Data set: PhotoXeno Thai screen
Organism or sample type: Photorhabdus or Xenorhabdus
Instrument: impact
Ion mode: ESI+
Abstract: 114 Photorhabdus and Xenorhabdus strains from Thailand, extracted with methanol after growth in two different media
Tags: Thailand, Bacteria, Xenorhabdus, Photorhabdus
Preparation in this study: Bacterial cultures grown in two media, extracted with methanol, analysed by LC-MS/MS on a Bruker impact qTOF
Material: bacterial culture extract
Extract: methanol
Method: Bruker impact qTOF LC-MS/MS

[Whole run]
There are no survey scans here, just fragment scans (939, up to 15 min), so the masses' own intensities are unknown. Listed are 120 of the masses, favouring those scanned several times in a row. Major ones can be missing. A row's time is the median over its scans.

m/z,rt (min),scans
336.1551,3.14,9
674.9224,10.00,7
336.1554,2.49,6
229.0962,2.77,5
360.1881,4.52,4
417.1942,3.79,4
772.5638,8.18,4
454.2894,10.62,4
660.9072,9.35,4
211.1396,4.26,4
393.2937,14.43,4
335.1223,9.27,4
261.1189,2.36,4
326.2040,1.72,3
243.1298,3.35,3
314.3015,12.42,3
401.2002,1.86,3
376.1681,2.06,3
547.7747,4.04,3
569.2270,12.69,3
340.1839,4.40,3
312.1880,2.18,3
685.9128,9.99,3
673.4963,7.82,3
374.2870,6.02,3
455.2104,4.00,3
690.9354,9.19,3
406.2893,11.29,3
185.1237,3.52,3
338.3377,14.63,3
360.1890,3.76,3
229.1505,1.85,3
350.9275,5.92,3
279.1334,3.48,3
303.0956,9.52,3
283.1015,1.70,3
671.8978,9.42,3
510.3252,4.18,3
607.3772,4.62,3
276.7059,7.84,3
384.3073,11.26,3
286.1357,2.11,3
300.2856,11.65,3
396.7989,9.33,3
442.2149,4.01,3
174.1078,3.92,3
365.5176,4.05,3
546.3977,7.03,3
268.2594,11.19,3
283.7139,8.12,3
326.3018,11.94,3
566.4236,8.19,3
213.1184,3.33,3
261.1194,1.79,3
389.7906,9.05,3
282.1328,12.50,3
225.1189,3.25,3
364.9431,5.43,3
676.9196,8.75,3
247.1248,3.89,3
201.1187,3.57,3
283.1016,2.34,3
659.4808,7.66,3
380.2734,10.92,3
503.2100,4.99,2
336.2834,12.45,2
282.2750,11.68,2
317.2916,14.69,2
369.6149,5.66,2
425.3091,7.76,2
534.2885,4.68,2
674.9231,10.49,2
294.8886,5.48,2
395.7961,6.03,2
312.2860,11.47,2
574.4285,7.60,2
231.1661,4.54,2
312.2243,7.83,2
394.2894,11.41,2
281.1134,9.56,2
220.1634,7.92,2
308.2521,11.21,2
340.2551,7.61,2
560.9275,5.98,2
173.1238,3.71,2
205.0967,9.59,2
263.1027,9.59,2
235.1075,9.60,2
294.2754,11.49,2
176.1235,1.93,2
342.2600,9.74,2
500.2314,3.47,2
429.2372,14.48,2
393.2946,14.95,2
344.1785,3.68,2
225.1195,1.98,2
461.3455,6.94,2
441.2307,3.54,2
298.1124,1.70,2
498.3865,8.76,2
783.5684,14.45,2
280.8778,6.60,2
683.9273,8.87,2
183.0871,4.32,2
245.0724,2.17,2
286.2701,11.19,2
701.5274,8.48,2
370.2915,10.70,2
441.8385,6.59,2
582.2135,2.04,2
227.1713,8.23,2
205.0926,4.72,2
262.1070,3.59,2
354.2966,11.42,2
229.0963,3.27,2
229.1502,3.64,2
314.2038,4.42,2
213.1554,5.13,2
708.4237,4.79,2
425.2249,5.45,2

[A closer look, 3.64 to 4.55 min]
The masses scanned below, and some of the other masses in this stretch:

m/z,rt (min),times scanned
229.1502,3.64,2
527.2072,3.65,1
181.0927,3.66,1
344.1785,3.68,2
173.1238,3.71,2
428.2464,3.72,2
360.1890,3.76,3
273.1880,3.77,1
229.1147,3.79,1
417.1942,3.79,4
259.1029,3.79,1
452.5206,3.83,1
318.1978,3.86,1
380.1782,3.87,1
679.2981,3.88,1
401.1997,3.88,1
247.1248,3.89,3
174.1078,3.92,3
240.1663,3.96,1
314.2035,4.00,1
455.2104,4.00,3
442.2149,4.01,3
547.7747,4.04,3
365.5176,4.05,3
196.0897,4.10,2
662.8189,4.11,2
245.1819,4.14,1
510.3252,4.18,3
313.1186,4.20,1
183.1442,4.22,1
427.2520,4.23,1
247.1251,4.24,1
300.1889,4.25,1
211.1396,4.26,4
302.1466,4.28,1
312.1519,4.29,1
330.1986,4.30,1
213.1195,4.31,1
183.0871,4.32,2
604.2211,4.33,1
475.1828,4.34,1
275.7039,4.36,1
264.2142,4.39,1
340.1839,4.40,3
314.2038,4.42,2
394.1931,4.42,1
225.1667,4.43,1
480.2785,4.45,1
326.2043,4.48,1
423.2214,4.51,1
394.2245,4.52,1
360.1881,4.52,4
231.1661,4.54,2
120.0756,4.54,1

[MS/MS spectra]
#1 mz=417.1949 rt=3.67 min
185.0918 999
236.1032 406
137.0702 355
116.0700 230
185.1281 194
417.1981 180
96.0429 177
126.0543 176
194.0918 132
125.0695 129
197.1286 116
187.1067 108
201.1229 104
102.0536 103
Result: By mass alone: 116.0700 C5H10NO2+, 102.0536 C4H8NO2+. No confident formula. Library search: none.

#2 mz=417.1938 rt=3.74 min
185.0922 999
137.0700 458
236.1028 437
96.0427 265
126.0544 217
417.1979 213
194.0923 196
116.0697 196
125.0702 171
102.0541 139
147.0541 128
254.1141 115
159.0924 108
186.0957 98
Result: By mass alone: 116.0697 C5H10NO2+, 102.0541 C4H8NO2+. No confident formula. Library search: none.

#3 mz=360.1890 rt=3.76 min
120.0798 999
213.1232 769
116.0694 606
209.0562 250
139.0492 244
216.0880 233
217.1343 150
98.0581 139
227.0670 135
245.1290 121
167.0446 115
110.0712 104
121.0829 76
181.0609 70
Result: Likely Phe-Pro-Pro, NC(Cc1ccccc1)C(=O)N1CCCC1C(=O)N1CCCC1C(=O)O or a close isomer (C19H25N3O4, [M+H]+). Confidence 0.72.
Fragment ions: 245.1290 C14H17N2O2+ loss of C5H9NO2; 227.0670 C14H11O3+ loss of C5H15N3O; 217.1343 C13H17N2O+ loss of C6H9NO3; 213.1232 C10H17N2O3+ loss of C9H9NO; 209.0562 C9H9N2O4+ loss of C10H17N; 181.0609 C8H9N2O3+ loss of C11H17NO; 167.0446 C7H7N2O3+ loss of C12H19NO; 139.0492 C6H7N2O2+; 120.0798 C8H10N+; 116.0694 C5H10NO2+; 110.0712 C5H8N3+; 98.0581 C5H8NO+

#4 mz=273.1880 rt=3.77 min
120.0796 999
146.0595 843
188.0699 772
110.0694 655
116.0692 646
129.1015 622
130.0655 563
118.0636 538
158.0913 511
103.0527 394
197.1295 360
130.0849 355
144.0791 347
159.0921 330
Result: By mass alone: 116.0692 C5H10NO2+. No confident formula. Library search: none.

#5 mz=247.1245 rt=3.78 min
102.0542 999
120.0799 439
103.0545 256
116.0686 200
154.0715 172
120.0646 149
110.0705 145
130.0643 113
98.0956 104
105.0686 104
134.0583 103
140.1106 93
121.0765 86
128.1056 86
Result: By mass alone: 116.0686 C5H10NO2+, 102.0542 C4H8NO2+, 98.0956 C6H12N+. Ranked ion formulas (unconfirmed): C10H19N2O5+ 0.10. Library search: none.

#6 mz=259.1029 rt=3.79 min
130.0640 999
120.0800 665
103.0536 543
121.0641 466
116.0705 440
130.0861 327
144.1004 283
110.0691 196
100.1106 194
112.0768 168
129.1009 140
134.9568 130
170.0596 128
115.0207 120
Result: Ion formula probably C14H15N2O3+. A better scan would help confirm this. Confidence 0.78.
Fragment ions: 170.0596 C11H8NO+ loss of C3H7NO2; 130.0640 C9H8N+ loss of C5H7NO3; 121.0641 C8H9O+ loss of C6H6N2O2; 120.0800 C8H10N+ loss of C6H5NO3; 116.0705 C5H10NO2+ loss of C9H5NO; 112.0768 C6H10NO+ loss of C8H5NO2; 103.0536 C8H7+ loss of C6H8N2O3

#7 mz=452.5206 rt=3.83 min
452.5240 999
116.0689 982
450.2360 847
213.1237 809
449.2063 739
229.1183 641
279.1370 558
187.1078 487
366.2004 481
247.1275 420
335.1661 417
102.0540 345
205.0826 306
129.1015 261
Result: By mass alone: 116.0689 C5H10NO2+, 102.0540 C4H8NO2+. No confident formula. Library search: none.

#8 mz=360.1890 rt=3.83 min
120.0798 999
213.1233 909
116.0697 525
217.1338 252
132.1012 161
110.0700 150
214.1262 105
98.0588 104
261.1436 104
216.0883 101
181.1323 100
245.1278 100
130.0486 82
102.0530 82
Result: Likely Phe-Pro-Pro, NC(Cc1ccccc1)C(=O)N1CCCC1C(=O)N1CCCC1C(=O)O or a close isomer (C19H25N3O4, [M+H]+). Confidence 0.73.
Fragment ions: 245.1278 C14H17N2O2+ loss of C5H9NO2; 217.1338 C13H17N2O+ loss of C6H9NO3; 213.1233 C10H17N2O3+ loss of C9H9NO; 181.1323 C10H17N2O+ loss of C9H9NO3; 132.1012 C6H14NO2+; 130.0486 C5H8NO3+; 120.0798 C8H10N+; 116.0697 C5H10NO2+; 110.0700 C5H8N3+; 102.0530 C4H8NO2+; 98.0588 C5H8NO+

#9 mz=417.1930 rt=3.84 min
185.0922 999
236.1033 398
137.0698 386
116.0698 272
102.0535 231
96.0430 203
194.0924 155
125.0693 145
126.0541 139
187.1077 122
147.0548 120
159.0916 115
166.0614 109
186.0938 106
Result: By mass alone: 116.0698 C5H10NO2+, 102.0535 C4H8NO2+. Ranked ion formulas (unconfirmed): C21H29N4O3S+ 0.12. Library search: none.

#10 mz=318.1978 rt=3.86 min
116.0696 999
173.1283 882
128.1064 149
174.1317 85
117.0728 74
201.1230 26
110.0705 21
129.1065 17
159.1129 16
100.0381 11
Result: By mass alone: 116.0696 C5H10NO2+. Ranked ion formulas (unconfirmed): C14H28N3O5+ 0.09. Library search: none.

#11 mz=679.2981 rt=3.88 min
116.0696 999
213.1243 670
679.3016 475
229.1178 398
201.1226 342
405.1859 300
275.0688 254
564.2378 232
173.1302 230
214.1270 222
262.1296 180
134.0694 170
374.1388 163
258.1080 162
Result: Ion formula probably C32H44N6NaO9+. This ion alone may not settle the call. Confidence 0.52.
Fragment ions: 679.3016 precursor; 116.0696 C5H10NO2+

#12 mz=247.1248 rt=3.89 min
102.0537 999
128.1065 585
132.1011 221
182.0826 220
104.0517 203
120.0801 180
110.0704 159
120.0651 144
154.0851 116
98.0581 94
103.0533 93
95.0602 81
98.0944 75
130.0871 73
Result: By mass alone: 130.0871 C6H12NO2+, 102.0537 C4H8NO2+, 98.0944 C6H12N+. No confident formula. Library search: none.

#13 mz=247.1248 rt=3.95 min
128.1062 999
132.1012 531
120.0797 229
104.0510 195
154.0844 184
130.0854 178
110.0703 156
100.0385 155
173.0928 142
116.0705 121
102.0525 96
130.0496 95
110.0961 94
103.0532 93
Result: By mass alone: 116.0705 C5H10NO2+, 102.0525 C4H8NO2+. Ranked ion formulas (unconfirmed): C10H19N2O5+ 0.09. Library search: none.

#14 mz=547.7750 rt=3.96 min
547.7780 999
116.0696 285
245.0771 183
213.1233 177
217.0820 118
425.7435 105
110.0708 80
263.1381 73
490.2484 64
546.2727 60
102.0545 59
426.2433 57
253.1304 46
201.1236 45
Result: By mass alone: 116.0696 C5H10NO2+, 102.0545 C4H8NO2+. No confident formula. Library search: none.

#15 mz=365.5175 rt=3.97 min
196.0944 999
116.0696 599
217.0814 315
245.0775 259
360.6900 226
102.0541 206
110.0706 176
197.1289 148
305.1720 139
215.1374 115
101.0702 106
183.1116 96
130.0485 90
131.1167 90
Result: By mass alone: 116.0696 C5H10NO2+, 102.0541 C4H8NO2+, 101.0702 C4H9N2O+. No confident formula. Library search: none.

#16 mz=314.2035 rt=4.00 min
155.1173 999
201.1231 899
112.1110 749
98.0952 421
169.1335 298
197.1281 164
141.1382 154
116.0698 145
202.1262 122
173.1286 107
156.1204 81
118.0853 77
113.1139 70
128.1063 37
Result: Ion C15H28N3O4+, likely [M+H]+ of C15H27N3O4; structure open. Confidence 0.71.
Fragment ions: 201.1231 C9H17N2O3+ loss of C6H11NO; 197.1281 C10H17N2O2+ loss of C5H11NO2; 173.1286 C8H17N2O2+ loss of C7H11NO2; 169.1335 C9H17N2O+ loss of C6H11NO3; 155.1173 C8H15N2O+ loss of C7H13NO3; 141.1382 C8H17N2+ loss of C7H11NO4; 118.0853 C5H12NO2+ loss of C10H16N2O2; 116.0698 C5H10NO2+ loss of C10H18N2O2; 112.1110 C7H14N+; 98.0952 C6H12N+

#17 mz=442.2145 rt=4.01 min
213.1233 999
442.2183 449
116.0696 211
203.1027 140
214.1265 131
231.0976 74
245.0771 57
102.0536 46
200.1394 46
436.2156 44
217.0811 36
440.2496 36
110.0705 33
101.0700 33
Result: By mass alone: 116.0696 C5H10NO2+. Ranked ion formulas (unconfirmed): C24H32N3O3S+ 0.16. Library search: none.

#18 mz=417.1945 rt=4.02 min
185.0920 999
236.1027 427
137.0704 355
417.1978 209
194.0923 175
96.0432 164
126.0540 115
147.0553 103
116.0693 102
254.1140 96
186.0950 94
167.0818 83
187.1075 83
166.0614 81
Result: By mass alone: 116.0693 C5H10NO2+. No confident formula. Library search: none.

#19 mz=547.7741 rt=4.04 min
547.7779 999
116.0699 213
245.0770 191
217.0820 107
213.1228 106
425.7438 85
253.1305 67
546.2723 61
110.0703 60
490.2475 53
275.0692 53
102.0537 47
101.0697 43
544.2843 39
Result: By mass alone: 116.0699 C5H10NO2+, 102.0537 C4H8NO2+, 101.0697 C4H9N2O+. No confident formula. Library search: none.

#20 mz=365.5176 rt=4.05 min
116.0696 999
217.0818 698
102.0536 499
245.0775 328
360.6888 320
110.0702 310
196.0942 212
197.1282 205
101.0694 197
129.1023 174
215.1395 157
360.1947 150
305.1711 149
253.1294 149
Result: By mass alone: 116.0696 C5H10NO2+, 102.0536 C4H8NO2+, 101.0694 C4H9N2O+. No confident formula. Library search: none.

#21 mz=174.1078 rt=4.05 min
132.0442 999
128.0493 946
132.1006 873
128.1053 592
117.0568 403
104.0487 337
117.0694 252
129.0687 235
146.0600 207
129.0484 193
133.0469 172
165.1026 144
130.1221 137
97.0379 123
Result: No confident formula. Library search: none.

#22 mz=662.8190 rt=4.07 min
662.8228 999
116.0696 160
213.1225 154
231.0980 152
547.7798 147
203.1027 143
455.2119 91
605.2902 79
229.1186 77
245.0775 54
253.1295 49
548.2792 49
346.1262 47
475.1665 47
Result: By mass alone: 116.0696 C5H10NO2+. No confident formula. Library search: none.

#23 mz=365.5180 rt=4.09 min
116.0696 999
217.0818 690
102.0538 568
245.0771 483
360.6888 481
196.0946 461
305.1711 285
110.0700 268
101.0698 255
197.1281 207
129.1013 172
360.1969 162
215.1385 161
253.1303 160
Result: By mass alone: 116.0696 C5H10NO2+, 102.0538 C4H8NO2+, 101.0698 C4H9N2O+. No confident formula. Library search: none.

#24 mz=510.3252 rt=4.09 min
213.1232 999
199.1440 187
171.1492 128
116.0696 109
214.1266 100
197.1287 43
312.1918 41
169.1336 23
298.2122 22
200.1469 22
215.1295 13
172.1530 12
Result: Likely CC(C)C(N)C(=O)NC(C(=O)NC(C(=O)N1CCCC1C(=O)N1CCCC1C(=O)O)C(C)C)C(C)C or a close isomer (C25H43N5O6, [M+H]+). Confidence 0.78.
Fragment ions: 312.1918 C15H26N3O4+ loss of C10H18N2O2; 213.1232 C10H17N2O3+; 199.1440 C10H19N2O2+; 197.1287 C10H17N2O2+; 171.1492 C9H19N2O+; 116.0696 C5H10NO2+

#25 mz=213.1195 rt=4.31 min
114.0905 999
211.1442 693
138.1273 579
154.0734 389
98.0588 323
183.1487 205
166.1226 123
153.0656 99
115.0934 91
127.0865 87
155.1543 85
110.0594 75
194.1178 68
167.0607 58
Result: Ion formula probably C10H17N2O3+. A better scan would help confirm this. Confidence 0.79.
Fragment ions: 153.0656 C7H9N2O2+ loss of C3H8O; 138.1273 C9H16N+ loss of CHNO3; 127.0865 C6H11N2O+ loss of C4H6O2; 114.0905 C6H12NO+ loss of C4H5NO2; 110.0594 C6H8NO+ loss of C4H9NO2; 98.0588 C5H8NO+ loss of C5H9NO2

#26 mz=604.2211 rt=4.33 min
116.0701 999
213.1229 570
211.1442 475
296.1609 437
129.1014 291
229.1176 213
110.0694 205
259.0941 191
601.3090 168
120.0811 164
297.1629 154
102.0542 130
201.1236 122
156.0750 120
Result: By mass alone: 116.0701 C5H10NO2+, 102.0542 C4H8NO2+. No confident formula. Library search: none.

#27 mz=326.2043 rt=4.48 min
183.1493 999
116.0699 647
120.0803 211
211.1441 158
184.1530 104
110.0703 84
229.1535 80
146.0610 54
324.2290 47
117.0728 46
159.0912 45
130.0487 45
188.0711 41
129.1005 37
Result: Ion C16H28N3O4+, likely [M+H]+ of C16H27N3O4; structure open. Confidence 0.79.
Fragment ions: 229.1535 C11H21N2O3+ loss of C5H7NO; 211.1441 C11H19N2O2+ loss of C5H9NO2; 183.1493 C10H19N2O+ loss of C6H9NO3; 159.0912 C10H11N2+; 146.0610 C9H8NO+; 130.0487 C5H8NO3+ loss of C11H20N2O; 120.0803 C8H10N+; 116.0699 C5H10NO2+; 110.0703 C5H8N3+

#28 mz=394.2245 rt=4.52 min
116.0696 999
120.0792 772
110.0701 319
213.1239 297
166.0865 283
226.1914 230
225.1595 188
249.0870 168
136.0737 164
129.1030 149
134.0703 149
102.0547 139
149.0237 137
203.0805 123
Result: By mass alone: 116.0696 C5H10NO2+, 102.0547 C4H8NO2+. No confident formula. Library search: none.

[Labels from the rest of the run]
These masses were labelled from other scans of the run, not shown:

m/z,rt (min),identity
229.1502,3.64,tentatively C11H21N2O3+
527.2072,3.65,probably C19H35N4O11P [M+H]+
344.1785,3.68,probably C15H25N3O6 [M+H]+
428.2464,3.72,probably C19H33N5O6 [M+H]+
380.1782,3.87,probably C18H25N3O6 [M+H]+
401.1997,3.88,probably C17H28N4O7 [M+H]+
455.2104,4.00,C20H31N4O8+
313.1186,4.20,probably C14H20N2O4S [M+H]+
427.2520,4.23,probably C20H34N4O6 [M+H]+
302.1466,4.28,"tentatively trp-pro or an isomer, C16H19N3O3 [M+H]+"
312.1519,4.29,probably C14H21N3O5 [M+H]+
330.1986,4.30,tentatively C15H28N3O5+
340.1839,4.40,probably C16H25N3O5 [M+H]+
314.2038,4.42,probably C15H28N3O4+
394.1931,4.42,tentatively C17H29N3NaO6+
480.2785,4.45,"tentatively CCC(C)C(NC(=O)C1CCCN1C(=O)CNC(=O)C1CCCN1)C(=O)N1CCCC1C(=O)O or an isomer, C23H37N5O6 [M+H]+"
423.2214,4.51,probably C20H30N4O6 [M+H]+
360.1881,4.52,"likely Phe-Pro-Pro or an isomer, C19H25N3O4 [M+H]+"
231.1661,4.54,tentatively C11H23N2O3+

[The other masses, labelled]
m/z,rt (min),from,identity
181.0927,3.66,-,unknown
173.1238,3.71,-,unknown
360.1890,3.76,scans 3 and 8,"likely Phe-Pro-Pro or an isomer, C19H25N3O4 [M+H]+"
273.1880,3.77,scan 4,unknown
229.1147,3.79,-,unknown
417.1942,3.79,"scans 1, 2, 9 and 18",unknown
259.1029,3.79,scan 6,tentatively C14H15N2O3+
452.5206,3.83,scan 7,unknown
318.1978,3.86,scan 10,unknown
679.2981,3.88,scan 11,tentatively C32H44N6NaO9+
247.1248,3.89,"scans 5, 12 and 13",unknown
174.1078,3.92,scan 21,unknown
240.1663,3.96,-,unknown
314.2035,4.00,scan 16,probably C15H27N3O4 [M+H]+
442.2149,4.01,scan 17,unknown
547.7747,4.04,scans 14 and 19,unknown
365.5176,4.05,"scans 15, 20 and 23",unknown
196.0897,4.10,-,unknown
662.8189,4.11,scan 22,unknown
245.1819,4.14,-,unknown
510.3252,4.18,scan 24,"likely CC(C)C(N)C(=O)NC(C(=O)NC(C(=O)N1CCCC1C(=O)N1CCCC1C(=O)O)C(C)C)C(C)C or an isomer, C25H43N5O6 [M+H]+"
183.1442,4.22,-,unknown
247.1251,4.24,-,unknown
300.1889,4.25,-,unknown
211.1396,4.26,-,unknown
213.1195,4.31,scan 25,tentatively C10H17N2O3+
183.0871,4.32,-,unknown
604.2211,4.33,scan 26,unknown
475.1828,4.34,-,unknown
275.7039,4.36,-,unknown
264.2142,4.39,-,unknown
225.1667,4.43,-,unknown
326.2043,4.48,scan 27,probably C16H27N3O4 [M+H]+
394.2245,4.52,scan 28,unknown
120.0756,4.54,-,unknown